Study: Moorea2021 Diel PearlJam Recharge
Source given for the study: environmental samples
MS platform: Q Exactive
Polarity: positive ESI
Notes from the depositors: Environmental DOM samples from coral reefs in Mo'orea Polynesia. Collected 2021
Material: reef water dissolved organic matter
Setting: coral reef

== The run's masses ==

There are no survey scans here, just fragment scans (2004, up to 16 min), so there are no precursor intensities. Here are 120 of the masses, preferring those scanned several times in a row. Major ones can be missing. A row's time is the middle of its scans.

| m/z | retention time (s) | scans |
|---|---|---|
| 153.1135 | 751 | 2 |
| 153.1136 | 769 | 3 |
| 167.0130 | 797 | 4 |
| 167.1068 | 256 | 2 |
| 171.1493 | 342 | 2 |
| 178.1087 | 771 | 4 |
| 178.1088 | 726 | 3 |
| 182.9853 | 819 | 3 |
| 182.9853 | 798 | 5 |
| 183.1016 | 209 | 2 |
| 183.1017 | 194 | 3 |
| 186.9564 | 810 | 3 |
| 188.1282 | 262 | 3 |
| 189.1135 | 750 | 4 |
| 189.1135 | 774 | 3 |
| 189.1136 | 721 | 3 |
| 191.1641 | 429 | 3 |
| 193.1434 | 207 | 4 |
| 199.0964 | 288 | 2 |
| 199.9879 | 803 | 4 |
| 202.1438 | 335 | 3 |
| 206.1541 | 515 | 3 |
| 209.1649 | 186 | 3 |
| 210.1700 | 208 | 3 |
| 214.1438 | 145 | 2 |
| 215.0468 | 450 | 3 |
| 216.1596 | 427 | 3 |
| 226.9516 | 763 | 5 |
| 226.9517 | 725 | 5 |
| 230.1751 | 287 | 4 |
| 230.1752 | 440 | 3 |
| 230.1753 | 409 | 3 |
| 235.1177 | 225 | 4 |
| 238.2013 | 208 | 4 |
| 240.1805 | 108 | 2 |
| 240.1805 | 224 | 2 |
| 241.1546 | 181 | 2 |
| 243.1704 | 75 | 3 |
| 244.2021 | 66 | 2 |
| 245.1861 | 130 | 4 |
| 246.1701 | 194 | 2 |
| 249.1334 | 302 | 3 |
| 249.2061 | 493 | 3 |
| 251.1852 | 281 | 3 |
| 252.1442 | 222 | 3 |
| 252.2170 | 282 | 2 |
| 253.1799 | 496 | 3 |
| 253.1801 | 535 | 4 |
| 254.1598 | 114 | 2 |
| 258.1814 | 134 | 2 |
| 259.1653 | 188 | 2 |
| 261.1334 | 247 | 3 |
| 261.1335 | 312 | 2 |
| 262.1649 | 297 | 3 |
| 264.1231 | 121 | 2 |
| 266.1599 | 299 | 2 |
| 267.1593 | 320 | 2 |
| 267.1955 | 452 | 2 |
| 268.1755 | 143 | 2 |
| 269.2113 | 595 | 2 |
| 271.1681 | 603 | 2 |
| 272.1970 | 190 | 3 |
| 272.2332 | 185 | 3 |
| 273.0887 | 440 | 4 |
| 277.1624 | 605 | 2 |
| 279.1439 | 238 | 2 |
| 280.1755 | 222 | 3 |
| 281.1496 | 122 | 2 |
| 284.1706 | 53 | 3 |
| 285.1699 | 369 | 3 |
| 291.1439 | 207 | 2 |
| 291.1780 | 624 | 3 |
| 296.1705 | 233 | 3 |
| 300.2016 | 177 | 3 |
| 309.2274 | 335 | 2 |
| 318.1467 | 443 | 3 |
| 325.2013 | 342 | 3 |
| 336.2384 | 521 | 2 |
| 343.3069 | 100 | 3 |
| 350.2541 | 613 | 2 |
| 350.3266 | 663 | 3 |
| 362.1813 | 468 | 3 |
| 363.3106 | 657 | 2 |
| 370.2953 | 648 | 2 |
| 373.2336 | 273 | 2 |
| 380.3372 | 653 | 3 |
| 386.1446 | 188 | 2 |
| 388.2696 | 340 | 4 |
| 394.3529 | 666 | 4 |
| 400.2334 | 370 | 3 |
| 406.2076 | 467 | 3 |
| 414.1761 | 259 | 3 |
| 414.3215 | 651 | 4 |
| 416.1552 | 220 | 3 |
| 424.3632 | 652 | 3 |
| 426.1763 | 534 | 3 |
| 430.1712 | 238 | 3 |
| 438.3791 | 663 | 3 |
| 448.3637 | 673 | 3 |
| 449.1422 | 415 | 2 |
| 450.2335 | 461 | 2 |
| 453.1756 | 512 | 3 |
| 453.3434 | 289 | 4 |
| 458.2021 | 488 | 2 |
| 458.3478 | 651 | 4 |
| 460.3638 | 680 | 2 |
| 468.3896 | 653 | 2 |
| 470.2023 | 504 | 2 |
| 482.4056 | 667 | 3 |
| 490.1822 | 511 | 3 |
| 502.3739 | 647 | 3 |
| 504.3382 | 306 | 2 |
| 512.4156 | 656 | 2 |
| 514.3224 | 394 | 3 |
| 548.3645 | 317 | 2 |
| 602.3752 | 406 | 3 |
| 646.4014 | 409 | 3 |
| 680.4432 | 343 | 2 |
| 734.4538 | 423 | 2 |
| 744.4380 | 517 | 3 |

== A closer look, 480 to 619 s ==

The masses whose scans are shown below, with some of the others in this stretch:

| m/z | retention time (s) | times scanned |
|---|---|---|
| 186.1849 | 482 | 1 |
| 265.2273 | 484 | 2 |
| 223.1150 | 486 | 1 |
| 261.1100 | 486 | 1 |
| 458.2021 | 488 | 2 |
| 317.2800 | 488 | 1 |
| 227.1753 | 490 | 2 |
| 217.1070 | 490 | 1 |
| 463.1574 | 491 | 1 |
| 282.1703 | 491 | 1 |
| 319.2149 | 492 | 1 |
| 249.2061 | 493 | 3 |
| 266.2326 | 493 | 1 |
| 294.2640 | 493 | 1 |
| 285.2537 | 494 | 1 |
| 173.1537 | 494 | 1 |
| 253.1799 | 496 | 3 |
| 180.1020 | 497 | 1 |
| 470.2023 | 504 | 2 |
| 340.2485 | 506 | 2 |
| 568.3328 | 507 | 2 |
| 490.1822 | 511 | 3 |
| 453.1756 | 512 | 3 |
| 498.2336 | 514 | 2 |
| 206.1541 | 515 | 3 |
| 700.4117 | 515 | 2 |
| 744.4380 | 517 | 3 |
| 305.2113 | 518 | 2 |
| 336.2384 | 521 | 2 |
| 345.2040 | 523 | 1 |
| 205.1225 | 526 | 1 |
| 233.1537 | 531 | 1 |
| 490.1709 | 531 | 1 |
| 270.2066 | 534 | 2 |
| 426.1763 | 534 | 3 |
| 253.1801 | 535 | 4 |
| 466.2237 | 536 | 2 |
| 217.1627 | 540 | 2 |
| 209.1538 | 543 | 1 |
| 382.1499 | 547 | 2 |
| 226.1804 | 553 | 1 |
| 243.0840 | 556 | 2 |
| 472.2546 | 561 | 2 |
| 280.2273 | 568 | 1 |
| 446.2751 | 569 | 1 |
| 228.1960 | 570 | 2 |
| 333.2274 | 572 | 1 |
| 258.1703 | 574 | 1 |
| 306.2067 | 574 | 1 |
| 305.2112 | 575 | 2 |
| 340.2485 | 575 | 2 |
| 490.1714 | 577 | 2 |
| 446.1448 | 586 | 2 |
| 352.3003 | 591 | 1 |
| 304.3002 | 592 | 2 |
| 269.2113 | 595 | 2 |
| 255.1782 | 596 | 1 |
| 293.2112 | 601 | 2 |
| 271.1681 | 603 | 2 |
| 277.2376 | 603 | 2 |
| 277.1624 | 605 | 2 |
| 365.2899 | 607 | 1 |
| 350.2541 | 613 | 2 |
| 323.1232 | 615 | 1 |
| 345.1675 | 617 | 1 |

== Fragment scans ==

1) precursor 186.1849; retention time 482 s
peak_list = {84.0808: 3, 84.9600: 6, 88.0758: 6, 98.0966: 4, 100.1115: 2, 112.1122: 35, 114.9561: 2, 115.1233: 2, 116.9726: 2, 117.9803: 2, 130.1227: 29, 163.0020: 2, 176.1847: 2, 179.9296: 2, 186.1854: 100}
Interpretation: Likely formula C11H23NO ([M+H]+, ion C11H24NO+). Estimated probability 0.84.
Annotated peaks:
- 84.0808 C5H10N+ (loss of C6H14O)
- 88.0758 C4H10NO+ (loss of C7H14)
- 98.0966 C6H12N+ (loss of C5H12O)
- 100.1115 C6H14N+ (loss of C5H10O)
- 112.1122 C7H14N+ (loss of C4H10O)
- 130.1227 C7H16NO+ (loss of C4H8)
- 186.1854 precursor

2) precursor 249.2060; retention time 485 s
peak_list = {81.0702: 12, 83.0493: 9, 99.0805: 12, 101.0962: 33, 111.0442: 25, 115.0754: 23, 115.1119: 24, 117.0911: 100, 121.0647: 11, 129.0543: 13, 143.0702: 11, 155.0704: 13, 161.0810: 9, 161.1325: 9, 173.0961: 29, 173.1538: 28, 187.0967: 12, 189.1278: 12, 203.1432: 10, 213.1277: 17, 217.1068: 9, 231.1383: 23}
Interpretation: Likely formula C13H28O4 ([M+H]+, ion C13H29O4+). Estimated probability 0.89.
Annotated peaks:
- 81.0702 C6H9+
- 83.0493 C5H7O+
- 99.0805 C6H11O+
- 101.0962 C6H13O+ (loss of C7H16O3)
- 115.0754 C6H11O2+
- 115.1119 C7H15O+ (loss of C6H14O3)
- 117.0911 C6H13O2+ (loss of C7H16O2)
- 161.1325 C12H17+
- 173.1538 C10H21O2+ (loss of C3H8O2)

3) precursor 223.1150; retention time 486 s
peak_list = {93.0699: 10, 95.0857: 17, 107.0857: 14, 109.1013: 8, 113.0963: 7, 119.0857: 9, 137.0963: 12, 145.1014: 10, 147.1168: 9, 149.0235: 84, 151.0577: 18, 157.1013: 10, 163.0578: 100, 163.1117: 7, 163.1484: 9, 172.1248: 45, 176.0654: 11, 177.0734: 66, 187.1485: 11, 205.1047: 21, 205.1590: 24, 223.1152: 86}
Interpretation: The ion is C13H19OS+. A better scan would help confirm this. Estimated probability 0.95.
Annotated peaks:
- 93.0699 C7H9+ (loss of C6H10OS)
- 95.0857 C7H11+ (loss of C6H8OS)
- 107.0857 C8H11+ (loss of C5H8OS)
- 109.1013 C8H13+ (loss of C5H6OS)
- 113.0963 C7H13O+ (loss of C6H6S)
- 119.0857 C9H11+ (loss of C4H8OS)
- 137.0963 C9H13O+ (loss of C4H6S)
- 145.1014 C11H13+ (loss of C2H6OS)
- 147.1168 C11H15+ (loss of C2H4OS)
- 151.0577 C9H11S+ (loss of C4H8O)
- 157.1013 C12H13+
- 163.0578 C10H11S+ (loss of C3H8O)
- 163.1117 C11H15O+ (loss of C2H4S)
- 163.1484 C12H19+ (loss of COS)
- 172.1248 C13H16+•
- 176.0654 C11H12S+•
- 177.0734 C11H13S+ (loss of C2H6O)
- 205.1047 C13H17S+ (loss of H2O)
- 223.1152 precursor

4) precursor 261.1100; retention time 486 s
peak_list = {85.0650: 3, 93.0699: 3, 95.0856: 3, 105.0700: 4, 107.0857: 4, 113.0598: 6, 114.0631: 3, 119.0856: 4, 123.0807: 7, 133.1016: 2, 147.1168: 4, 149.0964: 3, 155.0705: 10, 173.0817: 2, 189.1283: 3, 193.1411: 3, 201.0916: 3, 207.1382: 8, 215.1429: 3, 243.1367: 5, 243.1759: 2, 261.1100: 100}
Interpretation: Likely formula C13H18O4 ([M+Na]+, ion C13H18NaO4+). This ion alone may not settle the call. Estimated probability 0.89.
Annotated peaks:
- 85.0650 C5H9O+ (loss of C8H9NaO3)
- 93.0699 C7H9+ (loss of C6H9NaO4)
- 95.0856 C7H11+ (loss of C6H7NaO4)
- 105.0700 C8H9+ (loss of C5H9NaO4)
- 107.0857 C8H11+ (loss of C5H7NaO4)
- 113.0598 C6H9O2+ (loss of C7H9NaO2)
- 119.0856 C9H11+ (loss of C4H7NaO4)
- 123.0807 C8H11O+ (loss of C5H7NaO3)
- 133.1016 C10H13+ (loss of C3H5NaO4)
- 147.1168 C11H15+ (loss of C2H3NaO4)
- 149.0964 C10H13O+ (loss of C3H5NaO3)
- 155.0705 C8H11O3+ (loss of C5H7NaO)
- 173.0817 C8H13O4+ (loss of C5H5Na)
- 201.0916 C13H13O2+
- 261.1100 precursor

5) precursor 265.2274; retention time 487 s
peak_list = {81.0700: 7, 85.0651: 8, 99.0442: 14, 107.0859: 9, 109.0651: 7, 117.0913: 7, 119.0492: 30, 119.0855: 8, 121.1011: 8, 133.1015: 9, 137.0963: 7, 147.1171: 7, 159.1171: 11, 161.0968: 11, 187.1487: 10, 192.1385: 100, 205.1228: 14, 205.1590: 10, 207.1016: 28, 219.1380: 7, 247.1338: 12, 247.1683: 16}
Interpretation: Small ions: 147.1171 C11H15+, 137.0963 C9H13O+, 133.1015 C10H13+, 121.1011 C9H13+, 119.0855 C9H11+, 109.0651 C7H9O+, 107.0859 C8H11+, 85.0651 C5H9O+, 81.0700 C6H9+. Candidate ion formulas, none certain: C16H29N2O+ 0.17.

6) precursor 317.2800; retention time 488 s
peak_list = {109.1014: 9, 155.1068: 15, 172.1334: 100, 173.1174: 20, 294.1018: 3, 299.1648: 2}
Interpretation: Best ion formula, uncertain: C17H37N2O3+. This ion alone may not settle the call. Estimated probability 0.60.
Annotated peaks:
- 109.1014 C8H13+
- 155.1068 C9H15O2+
- 172.1334 C9H18NO2+ (loss of C8H19NO)
- 173.1174 C9H17O3+ (loss of C8H20N2)

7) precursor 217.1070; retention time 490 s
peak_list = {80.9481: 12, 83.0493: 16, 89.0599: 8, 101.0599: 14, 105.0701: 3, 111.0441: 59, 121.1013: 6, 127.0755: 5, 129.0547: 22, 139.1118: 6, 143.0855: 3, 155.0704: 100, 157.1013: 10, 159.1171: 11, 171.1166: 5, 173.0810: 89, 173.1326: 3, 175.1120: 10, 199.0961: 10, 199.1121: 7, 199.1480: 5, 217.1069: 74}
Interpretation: [M+H]+ of C10H16O5; a weak lead is Lactone G (AA-DEG), O=C1CCCCC(=O)OCCOCCO1 or something close to it. Estimated probability 0.60.
Annotated peaks:
- 83.0493 C5H7O+ (loss of C5H10O4)
- 89.0599 C4H9O2+ (loss of C6H8O3)
- 101.0599 C5H9O2+ (loss of C5H8O3)
- 111.0441 C6H7O2+ (loss of C4H10O3)
- 121.1013 C9H13+ (loss of CH4O5)
- 127.0755 C7H11O2+ (loss of C3H6O3)
- 129.0547 C6H9O3+ (loss of C4H8O2)
- 139.1118 C9H15O+ (loss of CH2O4)
- 155.0704 C8H11O3+ (loss of C2H6O2)
- 173.0810 C8H13O4+ (loss of C2H4O)
- 199.0961 C10H15O4+ (loss of H2O)
- 217.1069 precursor
Ranked candidates for C10H16O5 [M+H]+:
- Lactone G (AA-DEG), O=C1CCCCC(=O)OCCOCCO1 0.42
- other 0.58

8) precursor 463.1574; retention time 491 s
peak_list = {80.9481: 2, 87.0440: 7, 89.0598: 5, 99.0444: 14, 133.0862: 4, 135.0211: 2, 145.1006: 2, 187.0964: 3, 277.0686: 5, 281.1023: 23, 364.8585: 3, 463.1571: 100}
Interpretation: Best ion formula, uncertain: C21H28NaO10+. Estimated probability 0.54.
Annotated peaks:
- 87.0440 C4H7O2+
- 89.0598 C4H9O2+
- 99.0444 C5H7O2+
- 133.0862 C6H13O3+
- 145.1006 C11H13+
- 187.0964 C9H15O4+
- 277.0686 C12H14NaO6+ (loss of C9H14O4)
- 281.1023 C14H17O6+ (loss of C7H11NaO4)
- 463.1571 precursor

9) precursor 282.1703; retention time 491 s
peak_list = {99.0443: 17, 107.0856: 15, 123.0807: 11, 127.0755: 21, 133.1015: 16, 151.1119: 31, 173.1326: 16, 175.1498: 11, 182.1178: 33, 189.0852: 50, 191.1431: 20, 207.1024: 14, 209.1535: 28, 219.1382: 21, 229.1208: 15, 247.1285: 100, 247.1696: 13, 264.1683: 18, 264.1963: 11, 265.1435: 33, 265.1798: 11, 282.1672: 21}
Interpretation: The ion is C15H24NO4+. Estimated probability 1.00.
Annotated peaks:
- 99.0443 C5H7O2+ (loss of C10H17NO2)
- 107.0856 C8H11+ (loss of C7H13NO4)
- 123.0807 C8H11O+ (loss of C7H13NO3)
- 127.0755 C7H11O2+ (loss of C8H13NO2)
- 133.1015 C10H13+ (loss of C5H11NO4)
- 151.1119 C10H15O+ (loss of C5H9NO3)
- 173.1326 C13H17+ (loss of C2H7NO4)
- 182.1178 C10H16NO2+ (loss of C5H8O2)
- 191.1431 C13H19O+ (loss of C2H5NO3)
- 207.1024 C12H15O3+ (loss of C3H9NO)
- 209.1535 C13H21O2+ (loss of C2H3NO2)
- 219.1382 C14H19O2+ (loss of CH5NO2)
- 265.1435 C15H21O4+ (loss of NH3)
- 282.1672 precursor

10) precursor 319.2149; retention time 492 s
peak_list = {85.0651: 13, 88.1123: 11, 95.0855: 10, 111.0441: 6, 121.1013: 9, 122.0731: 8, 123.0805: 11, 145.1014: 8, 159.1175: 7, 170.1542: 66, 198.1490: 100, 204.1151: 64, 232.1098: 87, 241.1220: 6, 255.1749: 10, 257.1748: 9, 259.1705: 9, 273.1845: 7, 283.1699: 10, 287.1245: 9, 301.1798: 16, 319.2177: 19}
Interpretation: Small ions: 170.1542 C10H20NO+, 159.1175 C12H15+, 145.1014 C11H13+, 121.1013 C9H13+, 111.0441 C6H7O2+, 95.0855 C7H11+, 88.1123 C5H14N+, 85.0651 C5H9O+.

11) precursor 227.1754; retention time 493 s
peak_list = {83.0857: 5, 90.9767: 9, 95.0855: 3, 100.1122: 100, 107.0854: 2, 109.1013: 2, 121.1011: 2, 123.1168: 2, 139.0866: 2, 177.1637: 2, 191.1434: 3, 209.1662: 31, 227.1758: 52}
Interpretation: [M+H]+ of C12H22N2O2; best candidate, uncertain: 1,8-diazacyclotetradecane-2,7-dione, O=C1CCCCC(=O)NCCCCCCN1. Estimated probability 0.64.
Annotated peaks:
- 83.0857 C6H11+ (loss of C6H12N2O2)
- 100.1122 C6H14N+ (loss of C6H9NO2)
- 227.1758 precursor
Ranked candidates for C12H22N2O2 [M+H]+:
- 1,8-diazacyclotetradecane-2,7-dione, O=C1CCCCC(=O)NCCCCCCN1 0.64
- other 0.36

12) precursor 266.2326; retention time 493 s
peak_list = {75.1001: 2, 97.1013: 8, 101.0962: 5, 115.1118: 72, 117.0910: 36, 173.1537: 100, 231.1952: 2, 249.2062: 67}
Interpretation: Appears at about the same time as scan 2, and together they fit one molecule, C13H28O4, as [M+H]+ there and [M+NH4]+ here. Likely Tri(propylene glycol) butyl ether, CCCCOCC(C)OCC(C)OCC(C)O (C13H28O4, [M+NH4]+). Estimated probability 0.71.
Annotated peaks:
- 97.1013 C7H13+
- 101.0962 C6H13O+
- 115.1118 C7H15O+ from *C(C)COCCCC
- 117.0910 C6H13O2+ from *CC(C)OCC(C)O
- 173.1537 C10H21O2+ from *C(C)COC(C)COCCCC
- 249.2062 C13H29O4+ (loss of NH3)
Ranked candidates for C13H28O4 [M+NH4]+:
- Tri(propylene glycol) butyl ether, CCCCOCC(C)OCC(C)OCC(C)O 0.71
- 3-[3-(3-butoxypropoxy)propoxy]propan-1-ol, CCCCOCCCOCCCOCCCO 0.08
- other 0.21

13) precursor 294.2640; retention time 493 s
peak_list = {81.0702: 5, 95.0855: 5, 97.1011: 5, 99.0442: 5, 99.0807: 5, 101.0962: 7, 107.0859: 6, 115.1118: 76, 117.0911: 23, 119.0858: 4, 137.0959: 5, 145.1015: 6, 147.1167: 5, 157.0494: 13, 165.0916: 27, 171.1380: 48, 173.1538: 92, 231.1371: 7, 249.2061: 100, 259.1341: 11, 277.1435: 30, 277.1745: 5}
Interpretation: Likely formula C15H32O4 ([M+NH4]+, ion C15H36NO4+).

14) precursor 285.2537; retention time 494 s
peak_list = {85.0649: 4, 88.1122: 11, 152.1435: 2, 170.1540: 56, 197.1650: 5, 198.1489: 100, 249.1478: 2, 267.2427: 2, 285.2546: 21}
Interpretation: [M+H]+ of C16H32N2O2; best candidate, uncertain: N,N'-dipentylhexanediamide, CCCCCNC(=O)CCCCC(=O)NCCCCC. Estimated probability 0.59.
Annotated peaks:
- 88.1122 C5H14N+ (loss of C11H19NO2)
- 170.1540 C10H20NO+ (loss of C6H13NO)
- 197.1650 C11H21N2O+ (loss of C5H12O)
- 198.1489 C11H20NO2+ (loss of C5H13N)
- 285.2546 precursor
Ranked candidates for C16H32N2O2 [M+H]+:
- N,N'-dipentylhexanediamide, CCCCCNC(=O)CCCCC(=O)NCCCCC 0.59
- N,N'-bis(3-methylbutyl)hexanediamide, CC(C)CCNC(=O)CCCCC(=O)NCCC(C)C 0.06
- other 0.35

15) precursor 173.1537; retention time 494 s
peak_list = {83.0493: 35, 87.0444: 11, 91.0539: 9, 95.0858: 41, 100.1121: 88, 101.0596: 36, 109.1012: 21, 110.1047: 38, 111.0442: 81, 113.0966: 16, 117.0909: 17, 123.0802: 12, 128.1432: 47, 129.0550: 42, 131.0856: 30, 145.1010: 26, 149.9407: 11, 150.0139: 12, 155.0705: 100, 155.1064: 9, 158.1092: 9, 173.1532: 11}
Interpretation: Likely formula C10H20O2 ([M+H]+, ion C10H21O2+).

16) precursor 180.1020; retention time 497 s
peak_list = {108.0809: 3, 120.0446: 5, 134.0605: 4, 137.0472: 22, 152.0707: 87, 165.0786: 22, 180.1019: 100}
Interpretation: [M+H]+ of C10H13NO2; best candidate, uncertain: ethyl 4-(methylamino)benzoate, CCOC(=O)c1ccc(NC)cc1. Estimated probability 0.54.
Annotated peaks:
- 120.0446 C7H6NO+ (loss of C3H8O)
- 134.0605 C8H8NO+ (loss of C2H6O)
- 137.0472 C7H7NO2+•
- 152.0707 C8H10NO2+ (loss of C2H4)
- 165.0786 C9H11NO2+•
- 180.1019 precursor
Ranked candidates for C10H13NO2 [M+H]+:
- ethyl 4-(methylamino)benzoate, CCOC(=O)c1ccc(NC)cc1 0.54
- other 0.46

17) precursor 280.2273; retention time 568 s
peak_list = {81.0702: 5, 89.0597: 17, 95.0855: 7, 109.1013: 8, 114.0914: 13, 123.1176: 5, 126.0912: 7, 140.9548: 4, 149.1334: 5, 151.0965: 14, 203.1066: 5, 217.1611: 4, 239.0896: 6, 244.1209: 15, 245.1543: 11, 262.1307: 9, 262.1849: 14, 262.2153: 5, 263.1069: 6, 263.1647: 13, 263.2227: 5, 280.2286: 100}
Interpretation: The ion is C17H30NO2+.

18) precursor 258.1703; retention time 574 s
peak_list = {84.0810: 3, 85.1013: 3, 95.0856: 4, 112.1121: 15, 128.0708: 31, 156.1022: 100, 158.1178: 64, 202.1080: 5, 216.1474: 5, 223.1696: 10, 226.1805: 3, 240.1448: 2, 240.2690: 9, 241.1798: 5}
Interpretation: [M+H]+ of C13H23NO4; a weak lead is 1-O-tert-butyl 3-O-ethyl piperidine-1,3-dicarboxylate, CCOC(=O)C1CCCN(C(=O)OC(C)(C)C)C1 or something close to it. Estimated probability 0.50.
Annotated peaks:
- 95.0856 C7H11+ (loss of C6H13NO4)
- 112.1121 C7H14N+ (loss of C6H10O4)
- 128.0708 C6H10NO2+ (loss of C7H14O2)
- 156.1022 C8H14NO2+ (loss of C5H10O2)
- 158.1178 C8H16NO2+ (loss of C5H8O2)
- 202.1080 C9H16NO4+ (loss of C4H8)
Ranked candidates for C13H23NO4 [M+H]+:
- 1-O-tert-butyl 3-O-ethyl piperidine-1,3-dicarboxylate, CCOC(=O)C1CCCN(C(=O)OC(C)(C)C)C1 0.36
- 1-O-tert-butyl 2-O-ethyl piperidine-1,2-dicarboxylate, CCOC(=O)C1CCCCN1C(=O)OC(C)(C)C 0.04
- other 0.60

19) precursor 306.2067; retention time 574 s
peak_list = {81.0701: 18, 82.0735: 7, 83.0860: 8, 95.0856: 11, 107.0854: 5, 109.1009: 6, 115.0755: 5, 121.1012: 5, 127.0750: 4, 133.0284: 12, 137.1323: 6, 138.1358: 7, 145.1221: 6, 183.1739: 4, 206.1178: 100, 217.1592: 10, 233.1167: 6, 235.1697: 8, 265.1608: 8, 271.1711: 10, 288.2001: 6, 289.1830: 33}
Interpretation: Small ions: 145.1221 C8H17O2+, 137.1323 C10H17+, 121.1012 C9H13+, 109.1009 C8H13+, 107.0854 C8H11+, 95.0856 C7H11+, 83.0860 C6H11+, 81.0701 C6H9+.

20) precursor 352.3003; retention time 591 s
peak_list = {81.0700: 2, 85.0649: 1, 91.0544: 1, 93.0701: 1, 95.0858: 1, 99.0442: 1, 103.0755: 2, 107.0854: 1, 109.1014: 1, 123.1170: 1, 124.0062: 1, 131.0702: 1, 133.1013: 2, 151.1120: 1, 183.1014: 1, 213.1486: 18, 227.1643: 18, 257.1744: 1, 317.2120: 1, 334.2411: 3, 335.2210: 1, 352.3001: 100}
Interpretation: Small ions: 151.1120 C10H15O+, 133.1013 C10H13+, 123.1170 C9H15+, 109.1014 C8H13+, 103.0755 C5H11O2+, 99.0442 C5H7O2+, 95.0858 C7H11+, 91.0544 C7H7+, 81.0700 C6H9+.

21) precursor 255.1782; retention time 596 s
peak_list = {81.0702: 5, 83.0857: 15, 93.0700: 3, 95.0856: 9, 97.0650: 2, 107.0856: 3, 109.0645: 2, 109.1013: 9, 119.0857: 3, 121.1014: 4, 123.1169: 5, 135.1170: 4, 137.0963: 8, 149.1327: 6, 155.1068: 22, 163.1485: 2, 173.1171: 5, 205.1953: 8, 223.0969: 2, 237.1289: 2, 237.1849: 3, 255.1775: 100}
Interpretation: Best ion formula, uncertain: C15H27OS+. A better scan would help confirm this. Estimated probability 0.68.
Annotated peaks:
- 81.0702 C6H9+ (loss of C9H18OS)
- 83.0857 C6H11+ (loss of C9H16OS)
- 93.0700 C7H9+ (loss of C8H18OS)
- 95.0856 C7H11+ (loss of C8H16OS)
- 97.0650 C6H9O+ (loss of C9H18S)
- 107.0856 C8H11+ (loss of C7H16OS)
- 109.0645 C7H9O+ (loss of C8H18S)
- 109.1013 C8H13+ (loss of C7H14OS)
- 119.0857 C9H11+
- 121.1014 C9H13+ (loss of C6H14OS)
- 123.1169 C9H15+ (loss of C6H12OS)
- 135.1170 C10H15+ (loss of C5H12OS)
- 137.0963 C9H13O+ (loss of C6H14S)
- 149.1327 C11H17+ (loss of C4H10OS)
- 163.1485 C12H19+ (loss of C3H8OS)
- 205.1953 C15H25+ (loss of H2OS)
- 255.1775 precursor

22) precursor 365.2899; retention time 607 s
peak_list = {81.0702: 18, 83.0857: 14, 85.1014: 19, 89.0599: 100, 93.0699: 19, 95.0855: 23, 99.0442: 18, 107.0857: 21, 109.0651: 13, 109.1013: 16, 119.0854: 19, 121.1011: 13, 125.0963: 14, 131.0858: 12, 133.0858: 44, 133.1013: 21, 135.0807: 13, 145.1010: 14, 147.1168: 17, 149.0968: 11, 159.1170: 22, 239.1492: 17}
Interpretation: Likely formula C19H40O6 ([M+H]+, ion C19H41O6+). Estimated probability 0.88.
Annotated peaks:
- 81.0702 C6H9+
- 83.0857 C6H11+
- 85.1014 C6H13+
- 89.0599 C4H9O2+
- 93.0699 C7H9+
- 95.0855 C7H11+
- 99.0442 C5H7O2+
- 107.0857 C8H11+
- 109.0651 C7H9O+
- 109.1013 C8H13+
- 119.0854 C9H11+
- 121.1011 C9H13+
- 125.0963 C8H13O+
- 131.0858 C10H11+
- 133.0858 C6H13O3+
- 133.1013 C10H13+
- 135.0807 C9H11O+
- 145.1010 C11H13+
- 147.1168 C11H15+
- 149.0968 C10H13O+
- 159.1170 C12H15+
- 239.1492 C10H23O6+ (loss of C9H18)

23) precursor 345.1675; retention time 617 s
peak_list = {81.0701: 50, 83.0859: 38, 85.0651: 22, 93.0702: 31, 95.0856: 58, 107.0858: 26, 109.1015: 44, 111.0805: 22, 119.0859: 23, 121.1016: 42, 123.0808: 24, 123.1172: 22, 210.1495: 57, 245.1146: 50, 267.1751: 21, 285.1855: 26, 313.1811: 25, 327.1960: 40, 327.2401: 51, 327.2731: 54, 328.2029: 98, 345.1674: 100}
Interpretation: Best ion formula, uncertain: C18H26NaO5+. Estimated probability 0.54.
Annotated peaks:
- 81.0701 C6H9+
- 83.0859 C6H11+
- 85.0651 C5H9O+
- 93.0702 C7H9+
- 95.0856 C7H11+
- 107.0858 C8H11+
- 109.1015 C8H13+
- 111.0805 C7H11O+
- 119.0859 C9H11+
- 121.1016 C9H13+
- 123.0808 C8H11O+
- 123.1172 C9H15+
- 245.1146 C13H18NaO3+ (loss of C5H8O2)
- 345.1674 precursor

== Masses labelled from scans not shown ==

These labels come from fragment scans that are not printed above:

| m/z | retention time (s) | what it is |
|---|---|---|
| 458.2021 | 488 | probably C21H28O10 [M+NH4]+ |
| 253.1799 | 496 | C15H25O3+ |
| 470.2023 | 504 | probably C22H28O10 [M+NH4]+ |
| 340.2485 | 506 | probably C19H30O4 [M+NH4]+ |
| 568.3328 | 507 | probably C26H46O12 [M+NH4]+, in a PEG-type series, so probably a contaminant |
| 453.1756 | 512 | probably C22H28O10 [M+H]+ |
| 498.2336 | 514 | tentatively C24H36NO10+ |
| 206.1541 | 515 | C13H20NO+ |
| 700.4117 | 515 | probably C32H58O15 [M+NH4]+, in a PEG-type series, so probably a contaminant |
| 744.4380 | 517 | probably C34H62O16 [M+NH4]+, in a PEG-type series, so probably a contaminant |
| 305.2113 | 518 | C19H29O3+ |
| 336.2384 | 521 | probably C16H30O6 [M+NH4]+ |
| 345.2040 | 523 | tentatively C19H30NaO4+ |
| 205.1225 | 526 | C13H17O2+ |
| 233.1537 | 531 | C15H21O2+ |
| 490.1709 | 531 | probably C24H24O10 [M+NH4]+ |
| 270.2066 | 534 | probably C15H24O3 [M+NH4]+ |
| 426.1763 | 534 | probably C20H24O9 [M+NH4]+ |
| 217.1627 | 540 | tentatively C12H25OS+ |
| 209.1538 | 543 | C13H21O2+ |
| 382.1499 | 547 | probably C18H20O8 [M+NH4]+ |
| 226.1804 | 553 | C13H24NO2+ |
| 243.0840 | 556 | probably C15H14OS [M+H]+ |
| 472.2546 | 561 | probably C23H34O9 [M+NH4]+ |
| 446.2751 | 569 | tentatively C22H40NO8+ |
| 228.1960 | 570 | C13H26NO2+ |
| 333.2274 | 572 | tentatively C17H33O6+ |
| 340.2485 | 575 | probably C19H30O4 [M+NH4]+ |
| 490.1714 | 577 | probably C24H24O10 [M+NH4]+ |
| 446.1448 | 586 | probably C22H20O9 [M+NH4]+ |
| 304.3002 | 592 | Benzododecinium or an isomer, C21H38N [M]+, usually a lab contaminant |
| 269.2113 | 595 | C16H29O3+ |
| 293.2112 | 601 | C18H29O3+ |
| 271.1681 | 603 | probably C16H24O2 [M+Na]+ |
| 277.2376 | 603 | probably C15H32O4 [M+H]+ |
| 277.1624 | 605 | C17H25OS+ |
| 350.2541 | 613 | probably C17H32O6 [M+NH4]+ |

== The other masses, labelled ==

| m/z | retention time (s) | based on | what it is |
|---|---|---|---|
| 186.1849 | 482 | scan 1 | probably C11H23NO [M+H]+ |
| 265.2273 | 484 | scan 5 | unknown |
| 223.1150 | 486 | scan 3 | probably C13H19OS+ |
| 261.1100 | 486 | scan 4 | probably C13H18O4 [M+Na]+ |
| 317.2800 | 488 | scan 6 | tentatively C17H37N2O3+ |
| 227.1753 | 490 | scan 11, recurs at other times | tentatively 1,8-diazacyclotetradecane-2,7-dione, C12H22N2O2 [M+H]+, usually a lab contaminant (perhaps background, or a peak's tail) |
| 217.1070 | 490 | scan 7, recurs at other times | tentatively Lactone G (AA-DEG) or an isomer, C10H16O5 [M+H]+, usually a lab contaminant (perhaps background, or a peak's tail) |
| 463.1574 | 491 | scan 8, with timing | probably [M+Na]+ of the molecule that gives 458.2021 (C21H28O10) |
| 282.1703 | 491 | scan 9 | C15H24NO4+ |
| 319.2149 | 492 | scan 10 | unknown |
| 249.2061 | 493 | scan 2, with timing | probably [M+H]+ of the molecule that gives 266.2326 (likely Tri(propylene glycol) butyl ether), usually a lab contaminant |
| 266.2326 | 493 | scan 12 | likely Tri(propylene glycol) butyl ether, C13H28O4 [M+NH4]+, usually a lab contaminant |
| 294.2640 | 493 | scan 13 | probably C15H32O4 [M+NH4]+ |
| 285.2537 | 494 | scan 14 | tentatively N,N'-dipentylhexanediamide, C16H32N2O2 [M+H]+, usually a lab contaminant |
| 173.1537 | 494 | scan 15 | probably C10H20O2 [M+H]+ |
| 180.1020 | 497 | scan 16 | tentatively ethyl 4-(methylamino)benzoate, C10H13NO2 [M+H]+ |
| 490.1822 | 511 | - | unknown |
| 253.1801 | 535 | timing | probably [M+H]+ of the molecule that gives 270.2066 (C15H24O3) |
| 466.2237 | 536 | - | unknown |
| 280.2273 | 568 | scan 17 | probably C17H30NO2+ |
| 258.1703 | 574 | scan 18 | tentatively 1-O-tert-butyl 3-O-ethyl piperidine-1,3-dicarboxylate or an isomer, C13H23NO4 [M+H]+ |
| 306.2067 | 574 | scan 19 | unknown |
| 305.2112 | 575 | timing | probably [M+H-H2O]+ of the molecule that gives 340.2485 (C19H30O4) |
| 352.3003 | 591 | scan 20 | unknown |
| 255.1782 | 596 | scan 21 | tentatively C15H27OS+ |
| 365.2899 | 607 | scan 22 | probably C19H40O6 [M+H]+ |
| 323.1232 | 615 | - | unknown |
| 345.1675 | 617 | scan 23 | tentatively C18H26NaO5+ |

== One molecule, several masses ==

- At 488 s, 2 masses probably come from one molecule, C21H28O10: 458.2021 [M+NH4]+ and 463.1574 [M+Na]+.
- At 493 s, 2 masses probably come from one molecule, likely Tri(propylene glycol) butyl ether (C13H28O4), usually a lab contaminant: 266.2326 [M+NH4]+ and 249.2061 [M+H]+.
- At 534 s, 2 masses probably come from one molecule, C15H24O3: 270.2066 [M+NH4]+ and 253.1801 [M+H]+.
- At 575 s, 2 masses probably come from one molecule, C19H30O4: 340.2485 [M+NH4]+ and 305.2112 [M+H-H2O]+.